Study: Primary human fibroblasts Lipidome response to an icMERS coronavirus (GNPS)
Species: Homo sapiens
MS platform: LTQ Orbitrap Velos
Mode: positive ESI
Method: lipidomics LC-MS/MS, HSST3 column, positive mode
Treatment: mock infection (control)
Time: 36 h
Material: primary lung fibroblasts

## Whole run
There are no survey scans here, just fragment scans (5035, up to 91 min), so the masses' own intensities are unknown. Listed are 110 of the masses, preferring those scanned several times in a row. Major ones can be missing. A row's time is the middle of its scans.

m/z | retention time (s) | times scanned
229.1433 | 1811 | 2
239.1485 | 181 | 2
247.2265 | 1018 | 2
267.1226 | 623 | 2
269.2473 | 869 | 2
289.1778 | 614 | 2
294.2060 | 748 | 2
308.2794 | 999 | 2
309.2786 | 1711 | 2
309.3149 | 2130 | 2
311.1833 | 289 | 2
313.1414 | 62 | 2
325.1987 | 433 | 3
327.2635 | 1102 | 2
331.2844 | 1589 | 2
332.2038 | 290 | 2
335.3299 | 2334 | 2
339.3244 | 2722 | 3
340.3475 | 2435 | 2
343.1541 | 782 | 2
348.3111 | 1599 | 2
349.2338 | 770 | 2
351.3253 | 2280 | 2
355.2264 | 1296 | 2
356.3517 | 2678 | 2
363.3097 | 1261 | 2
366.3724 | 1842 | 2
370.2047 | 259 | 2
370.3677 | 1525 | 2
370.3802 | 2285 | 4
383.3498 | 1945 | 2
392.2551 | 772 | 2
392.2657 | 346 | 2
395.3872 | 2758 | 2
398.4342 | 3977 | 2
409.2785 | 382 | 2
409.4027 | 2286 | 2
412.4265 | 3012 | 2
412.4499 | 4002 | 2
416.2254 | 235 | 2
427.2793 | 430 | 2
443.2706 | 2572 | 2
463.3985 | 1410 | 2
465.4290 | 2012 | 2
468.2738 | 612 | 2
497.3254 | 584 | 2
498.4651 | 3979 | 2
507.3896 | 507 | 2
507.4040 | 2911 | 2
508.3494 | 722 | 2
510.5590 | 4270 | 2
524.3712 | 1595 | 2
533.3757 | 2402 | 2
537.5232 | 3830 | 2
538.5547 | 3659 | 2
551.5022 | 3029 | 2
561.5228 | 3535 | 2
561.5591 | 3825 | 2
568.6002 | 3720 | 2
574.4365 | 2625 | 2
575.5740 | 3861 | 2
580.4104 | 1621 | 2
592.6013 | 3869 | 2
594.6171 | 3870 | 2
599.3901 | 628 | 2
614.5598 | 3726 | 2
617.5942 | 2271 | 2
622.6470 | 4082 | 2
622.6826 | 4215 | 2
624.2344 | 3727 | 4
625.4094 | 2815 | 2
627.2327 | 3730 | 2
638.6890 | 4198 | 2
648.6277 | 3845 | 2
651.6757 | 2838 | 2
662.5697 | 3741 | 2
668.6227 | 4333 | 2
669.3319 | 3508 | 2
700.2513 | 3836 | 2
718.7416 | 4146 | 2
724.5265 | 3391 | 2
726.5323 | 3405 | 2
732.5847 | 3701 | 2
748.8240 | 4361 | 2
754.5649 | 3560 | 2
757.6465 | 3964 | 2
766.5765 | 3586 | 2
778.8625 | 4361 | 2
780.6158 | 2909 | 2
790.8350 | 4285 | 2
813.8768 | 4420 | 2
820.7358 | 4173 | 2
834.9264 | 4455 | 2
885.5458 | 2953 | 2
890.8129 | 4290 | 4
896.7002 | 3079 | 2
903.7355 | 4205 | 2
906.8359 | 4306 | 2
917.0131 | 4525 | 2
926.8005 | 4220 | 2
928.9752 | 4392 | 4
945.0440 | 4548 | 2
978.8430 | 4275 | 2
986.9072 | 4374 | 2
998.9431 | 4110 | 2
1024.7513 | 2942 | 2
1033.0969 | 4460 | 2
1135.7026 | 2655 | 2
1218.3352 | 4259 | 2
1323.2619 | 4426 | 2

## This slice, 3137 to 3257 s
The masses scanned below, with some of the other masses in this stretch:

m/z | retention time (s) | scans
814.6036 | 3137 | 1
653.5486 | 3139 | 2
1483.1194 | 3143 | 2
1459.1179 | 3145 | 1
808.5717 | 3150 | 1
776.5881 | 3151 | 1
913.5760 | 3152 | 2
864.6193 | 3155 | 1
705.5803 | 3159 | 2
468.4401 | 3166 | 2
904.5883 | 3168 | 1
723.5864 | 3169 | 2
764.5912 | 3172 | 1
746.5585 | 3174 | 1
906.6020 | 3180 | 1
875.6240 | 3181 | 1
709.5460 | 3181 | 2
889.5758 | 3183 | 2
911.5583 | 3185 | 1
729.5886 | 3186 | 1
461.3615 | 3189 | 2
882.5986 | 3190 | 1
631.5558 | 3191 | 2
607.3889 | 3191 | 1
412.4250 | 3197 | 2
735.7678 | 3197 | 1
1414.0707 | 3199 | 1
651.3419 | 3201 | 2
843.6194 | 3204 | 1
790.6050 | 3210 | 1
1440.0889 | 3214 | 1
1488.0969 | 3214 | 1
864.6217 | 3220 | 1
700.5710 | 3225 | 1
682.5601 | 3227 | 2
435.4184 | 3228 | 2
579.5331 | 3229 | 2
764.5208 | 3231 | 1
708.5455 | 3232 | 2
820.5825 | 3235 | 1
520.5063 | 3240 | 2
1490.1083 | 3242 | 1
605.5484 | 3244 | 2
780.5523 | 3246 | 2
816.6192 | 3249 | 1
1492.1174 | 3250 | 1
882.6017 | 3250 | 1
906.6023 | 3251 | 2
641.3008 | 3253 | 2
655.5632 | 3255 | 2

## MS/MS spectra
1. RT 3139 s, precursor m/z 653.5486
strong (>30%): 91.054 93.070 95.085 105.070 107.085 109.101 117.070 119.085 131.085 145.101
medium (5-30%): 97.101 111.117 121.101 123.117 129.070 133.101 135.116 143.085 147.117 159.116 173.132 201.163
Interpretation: Ion formula C43H73O4+; adduct and structure open. (p = 0.98). Likely class: Glycerolipids.
Peak formulas, by exact mass:
m/z 201.163 C15H21+
m/z 173.132 C13H17+
m/z 159.116 C12H15+
m/z 147.117 C11H15+
m/z 145.101 C11H13+
m/z 143.085 C11H11+
m/z 135.116 C10H15+
m/z 133.101 C10H13+
m/z 131.085 C10H11+
m/z 129.070 C10H9+
m/z 123.117 C9H15+
m/z 121.101 C9H13+
m/z 119.085 C9H11+
m/z 117.070 C9H9+
m/z 111.117 C8H15+
m/z 109.101 C8H13+
m/z 107.085 C8H11+
m/z 105.070 C8H9+
m/z 97.101 C7H13+
m/z 95.085 C7H11+
m/z 93.070 C7H9+
m/z 91.054 C7H7+

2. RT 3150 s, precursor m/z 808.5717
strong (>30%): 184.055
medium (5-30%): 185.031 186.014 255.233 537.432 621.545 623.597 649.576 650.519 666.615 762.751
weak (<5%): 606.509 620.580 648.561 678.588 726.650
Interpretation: Tentative composition C42H83NO11P+. This scan alone may not settle the call. Much of the strong signal is not assigned to this ion.

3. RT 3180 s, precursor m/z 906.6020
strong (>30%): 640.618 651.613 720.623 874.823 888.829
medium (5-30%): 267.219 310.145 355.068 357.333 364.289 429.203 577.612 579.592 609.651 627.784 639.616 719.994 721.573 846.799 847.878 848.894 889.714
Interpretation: Tentative composition C47H89NO13P+. Another ion of the same compound would help confirm this. (p = 0.69).
Peak formulas, by exact mass:
m/z 721.573 C40H82O8P+
m/z 609.651 C41H85O2+
m/z 357.333 C22H45O3+

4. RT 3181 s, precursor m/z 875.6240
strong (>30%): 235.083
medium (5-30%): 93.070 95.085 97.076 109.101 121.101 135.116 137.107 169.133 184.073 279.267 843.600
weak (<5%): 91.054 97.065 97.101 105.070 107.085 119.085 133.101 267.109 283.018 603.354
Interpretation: Low-mass fragments fit 137.107 C8H13N2+, 135.116 C10H15+, 121.101 C9H13+, 109.101 C8H13+, 97.076 C5H9N2+, 95.085 C7H11+, 93.070 C7H9+. Formula: undetermined. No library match.

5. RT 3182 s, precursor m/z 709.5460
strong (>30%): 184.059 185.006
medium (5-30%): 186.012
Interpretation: Tentative composition C37H78N2O8P+. (p = 0.54).
Peak formulas, by exact mass:
m/z 184.059 C8H10NO4+

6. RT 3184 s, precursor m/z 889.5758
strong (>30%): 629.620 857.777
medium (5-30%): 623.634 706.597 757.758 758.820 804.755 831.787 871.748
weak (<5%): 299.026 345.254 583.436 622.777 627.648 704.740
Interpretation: Likely the lipid PI 38:3 (C47H85O13P, [M+H]+). This scan alone may not settle the call. (p = 0.83).
Peak formulas, by exact mass:
m/z 629.620 C43H81O2+
m/z 623.634 C41H83O3+
m/z 345.254 C19H38O3P+

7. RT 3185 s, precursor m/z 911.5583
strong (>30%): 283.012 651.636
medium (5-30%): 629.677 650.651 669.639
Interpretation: Elutes with scan 6, and the two masses fit one molecule, C47H85O13P, as [M+H]+ there and [M+Na]+ here. Likely the lipid PI 38:3 (C47H85O13P, [M+Na]+). (p = 0.77)

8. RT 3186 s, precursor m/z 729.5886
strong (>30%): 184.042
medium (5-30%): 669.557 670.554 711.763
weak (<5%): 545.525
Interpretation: C41H82N2O6P+; most likely C41H81N2O6P as [M+H]+. No structure assigned. This scan alone may not settle the call. (p = 0.76).
Peak formulas, by exact mass:
m/z 670.554 C39H77NO5P+ (C2H5NO lost)
m/z 669.557 C40H78O5P+ (CH4N2O lost)

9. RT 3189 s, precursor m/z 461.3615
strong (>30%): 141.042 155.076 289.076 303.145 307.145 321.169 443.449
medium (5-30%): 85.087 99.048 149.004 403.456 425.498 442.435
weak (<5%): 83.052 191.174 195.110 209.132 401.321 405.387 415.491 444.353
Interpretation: Ion formula C29H49O4+; adduct and structure open. This scan alone may not settle the call. Much of the strong signal is not assigned to this ion.

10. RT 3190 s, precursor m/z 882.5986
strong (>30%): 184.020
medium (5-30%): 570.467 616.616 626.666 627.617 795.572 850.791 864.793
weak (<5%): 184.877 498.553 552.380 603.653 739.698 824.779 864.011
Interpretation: Tentative composition C52H85NO8P+.

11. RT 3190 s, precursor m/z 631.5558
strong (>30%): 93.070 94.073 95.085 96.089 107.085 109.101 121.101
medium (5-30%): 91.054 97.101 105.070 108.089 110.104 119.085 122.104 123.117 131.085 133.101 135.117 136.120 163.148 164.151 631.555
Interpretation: Low-mass fragments fit 163.148 C12H19+, 135.117 C10H15+, 133.101 C10H13+, 131.085 C10H11+, 123.117 C9H15+, 121.101 C9H13+, 119.085 C9H11+, 109.101 C8H13+, 107.085 C8H11+, 105.070 C8H9+, 97.101 C7H13+, 95.085 C7H11+, 93.070 C7H9+, 91.054 C7H7+. Often a marker: 91.054 (benzyl or tropylium); isomers are possible. Ranked ion formulas (unconfirmed): C41H76O2P+, score 0.52; C43H71N2O+, score 0.47. Top candidate: [M+H]+ of C41H75O2P. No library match.

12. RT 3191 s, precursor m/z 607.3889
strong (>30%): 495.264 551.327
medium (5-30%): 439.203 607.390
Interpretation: C38H56O4P+; most likely C38H55O4P as [M+H]+. No structure assigned. (p = 0.87).
Ranked candidates for C38H55O4P [M+H]+:
CC(C)(C)c1ccc(OP(=O)(Oc2ccc(C(C)(C)C)cc2C(C)(C)C)Oc2ccc(C(C)(C)C)cc2C(C)(C)C)cc1 (in silico), p=17%
(2-tert-butylphenyl) bis(2,4-ditert-butylphenyl) phosphate, CC(C)(C)c1ccc(OP(=O)(Oc2ccccc2C(C)(C)C)Oc2ccc(C(C)(C)C)cc2C(C)(C)C)c(C(C)(C)C)c1, p=3%
other, p=80%
Peak formulas, by exact mass:
m/z 607.390 precursor
m/z 551.327 C34H48O4P+ (C4H8 lost)
m/z 495.264 C30H40O4P+
m/z 439.203 C26H32O4P+

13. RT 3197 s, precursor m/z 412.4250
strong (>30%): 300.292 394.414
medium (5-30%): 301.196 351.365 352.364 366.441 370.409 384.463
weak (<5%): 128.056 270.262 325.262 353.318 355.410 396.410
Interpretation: Tentative composition C25H54N3O+. This scan alone may not settle the call.

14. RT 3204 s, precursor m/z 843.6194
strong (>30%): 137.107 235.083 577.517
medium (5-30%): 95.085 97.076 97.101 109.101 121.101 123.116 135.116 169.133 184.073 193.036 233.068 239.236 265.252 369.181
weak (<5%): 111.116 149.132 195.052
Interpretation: Low-mass fragments fit 137.107 C8H13N2+, 135.116 C10H15+, 123.116 C9H15+, 121.101 C9H13+, 109.101 C8H13+, 97.101 C7H13+, 97.076 C5H9N2+, 95.085 C7H11+. Formula: undetermined. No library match.

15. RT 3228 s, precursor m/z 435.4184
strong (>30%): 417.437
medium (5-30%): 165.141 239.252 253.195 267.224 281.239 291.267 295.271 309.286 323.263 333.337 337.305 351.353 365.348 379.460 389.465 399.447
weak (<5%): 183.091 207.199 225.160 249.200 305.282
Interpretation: Ion formula C29H55O2+; adduct and structure open. This scan alone may not settle the call. Much of the strong signal is not assigned to this ion.

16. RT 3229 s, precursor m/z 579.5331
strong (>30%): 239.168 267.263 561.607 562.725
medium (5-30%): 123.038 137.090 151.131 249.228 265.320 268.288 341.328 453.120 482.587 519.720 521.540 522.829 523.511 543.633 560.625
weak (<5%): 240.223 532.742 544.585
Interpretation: Ion formula C37H71O4+; adduct and structure open. This scan alone may not settle the call.

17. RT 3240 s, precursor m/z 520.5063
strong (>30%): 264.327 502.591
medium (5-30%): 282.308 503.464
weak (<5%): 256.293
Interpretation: Reads as inorganic or metal-containing ion. (p = 0.80)

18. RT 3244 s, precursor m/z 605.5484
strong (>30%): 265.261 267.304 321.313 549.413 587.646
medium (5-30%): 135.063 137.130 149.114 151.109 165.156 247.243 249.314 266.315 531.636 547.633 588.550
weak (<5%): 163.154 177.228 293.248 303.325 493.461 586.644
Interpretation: Tentative composition C39H73O4+.

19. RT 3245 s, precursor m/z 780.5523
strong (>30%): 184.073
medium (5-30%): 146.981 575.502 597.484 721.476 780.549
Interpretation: Tentative composition C42H80NNaO8P+. (p = 0.62). Likely class: Glycerophospholipids.
Peak formulas, by exact mass:
m/z 780.549 precursor
m/z 721.476 C39H71NaO8P+ (C3H9N lost)
m/z 146.981 C2H5NaO4P+

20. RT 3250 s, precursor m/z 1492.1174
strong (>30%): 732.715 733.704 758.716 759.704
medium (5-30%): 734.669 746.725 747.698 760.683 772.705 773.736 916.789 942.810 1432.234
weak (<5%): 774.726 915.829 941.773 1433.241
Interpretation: Tentative composition C82H161N2O16P2+. Another ion of the same compound would help confirm this. Much of the strong signal is not assigned to this ion.

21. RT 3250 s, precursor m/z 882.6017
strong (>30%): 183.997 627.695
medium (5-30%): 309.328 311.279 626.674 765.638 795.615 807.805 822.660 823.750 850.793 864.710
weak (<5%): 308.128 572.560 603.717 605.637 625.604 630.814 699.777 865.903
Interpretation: Tentative composition C52H85NO8P+. This scan alone may not settle the call. Much of the strong signal is not assigned to this ion.

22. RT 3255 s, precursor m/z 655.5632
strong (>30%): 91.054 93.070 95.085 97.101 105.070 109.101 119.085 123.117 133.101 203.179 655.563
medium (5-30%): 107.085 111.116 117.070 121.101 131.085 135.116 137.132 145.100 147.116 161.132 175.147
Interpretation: C43H75O4+; most likely C43H76O5 as [M+H-H2O]+. No structure assigned. (p = 0.97). Likely class: Glycerolipids.
Peak formulas, by exact mass:
m/z 655.563 precursor
m/z 203.179 C15H23+
m/z 175.147 C13H19+
m/z 161.132 C12H17+
m/z 147.116 C11H15+
m/z 145.100 C11H13+
m/z 137.132 C10H17+
m/z 135.116 C10H15+
m/z 133.101 C10H13+
m/z 131.085 C10H11+
m/z 123.117 C9H15+
m/z 121.101 C9H13+
m/z 119.085 C9H11+
m/z 117.070 C9H9+
m/z 111.116 C8H15+
m/z 109.101 C8H13+
m/z 107.085 C8H11+
m/z 105.070 C8H9+
m/z 97.101 C7H13+
m/z 95.085 C7H11+
m/z 93.070 C7H9+
m/z 91.054 C7H7+

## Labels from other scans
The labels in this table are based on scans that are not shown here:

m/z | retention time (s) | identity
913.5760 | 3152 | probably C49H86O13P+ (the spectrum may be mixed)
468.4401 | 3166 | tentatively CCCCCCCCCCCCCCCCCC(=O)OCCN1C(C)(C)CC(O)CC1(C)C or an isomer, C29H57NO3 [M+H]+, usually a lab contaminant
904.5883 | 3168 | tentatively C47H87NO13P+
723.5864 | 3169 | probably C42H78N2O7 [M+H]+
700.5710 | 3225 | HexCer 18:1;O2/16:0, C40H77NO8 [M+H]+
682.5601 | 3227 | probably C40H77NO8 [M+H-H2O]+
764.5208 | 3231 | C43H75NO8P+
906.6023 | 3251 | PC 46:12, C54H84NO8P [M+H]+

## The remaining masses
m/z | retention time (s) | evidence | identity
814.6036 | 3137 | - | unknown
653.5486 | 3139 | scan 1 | C43H73O4+
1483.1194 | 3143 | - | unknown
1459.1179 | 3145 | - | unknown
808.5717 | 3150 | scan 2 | tentatively C42H83NO11P+ (the spectrum may be mixed)
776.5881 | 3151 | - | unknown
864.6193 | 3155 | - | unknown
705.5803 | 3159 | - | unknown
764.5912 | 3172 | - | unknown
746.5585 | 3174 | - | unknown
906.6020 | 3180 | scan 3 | tentatively C47H89NO13P+
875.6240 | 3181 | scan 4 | unknown
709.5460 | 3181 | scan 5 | tentatively C37H78N2O8P+
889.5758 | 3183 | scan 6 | likely PI 38:3, C47H85O13P [M+H]+
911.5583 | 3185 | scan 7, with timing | probably [M+Na]+ of the molecule that gives 889.5758 (likely PI 38:3)
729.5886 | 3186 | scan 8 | probably C41H81N2O6P [M+H]+
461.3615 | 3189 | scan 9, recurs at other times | probably C29H49O4+ (the spectrum may be mixed) (perhaps background, or a peak's tail)
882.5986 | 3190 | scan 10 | tentatively C52H85NO8P+
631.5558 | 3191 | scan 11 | unknown
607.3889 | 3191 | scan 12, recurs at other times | probably C38H55O4P [M+H]+ (perhaps background, or a peak's tail)
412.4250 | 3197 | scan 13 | tentatively C25H54N3O+
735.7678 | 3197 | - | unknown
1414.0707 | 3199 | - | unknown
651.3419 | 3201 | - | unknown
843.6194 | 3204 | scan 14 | unknown
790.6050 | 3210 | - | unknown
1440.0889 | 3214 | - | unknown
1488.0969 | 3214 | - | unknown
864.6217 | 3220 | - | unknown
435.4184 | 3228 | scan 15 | probably C29H55O2+ (the spectrum may be mixed)
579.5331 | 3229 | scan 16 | probably C37H71O4+
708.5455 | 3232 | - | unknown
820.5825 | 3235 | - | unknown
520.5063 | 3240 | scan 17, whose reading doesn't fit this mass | unknown
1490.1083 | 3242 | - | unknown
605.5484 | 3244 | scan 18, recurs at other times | tentatively C39H73O4+ (perhaps background, or a peak's tail)
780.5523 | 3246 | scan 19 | tentatively C42H80NNaO8P+
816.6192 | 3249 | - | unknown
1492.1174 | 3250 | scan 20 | tentatively C82H161N2O16P2+ (the spectrum may be mixed)
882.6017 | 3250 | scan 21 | tentatively C52H85NO8P+ (the spectrum may be mixed)
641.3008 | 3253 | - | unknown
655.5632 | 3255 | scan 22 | probably C43H76O5 [M+H-H2O]+

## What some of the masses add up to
- At 3183 s, 2 masses probably come from one molecule, likely PI 38:3 (C47H85O13P): 889.5758 [M+H]+ and 911.5583 [M+Na]+.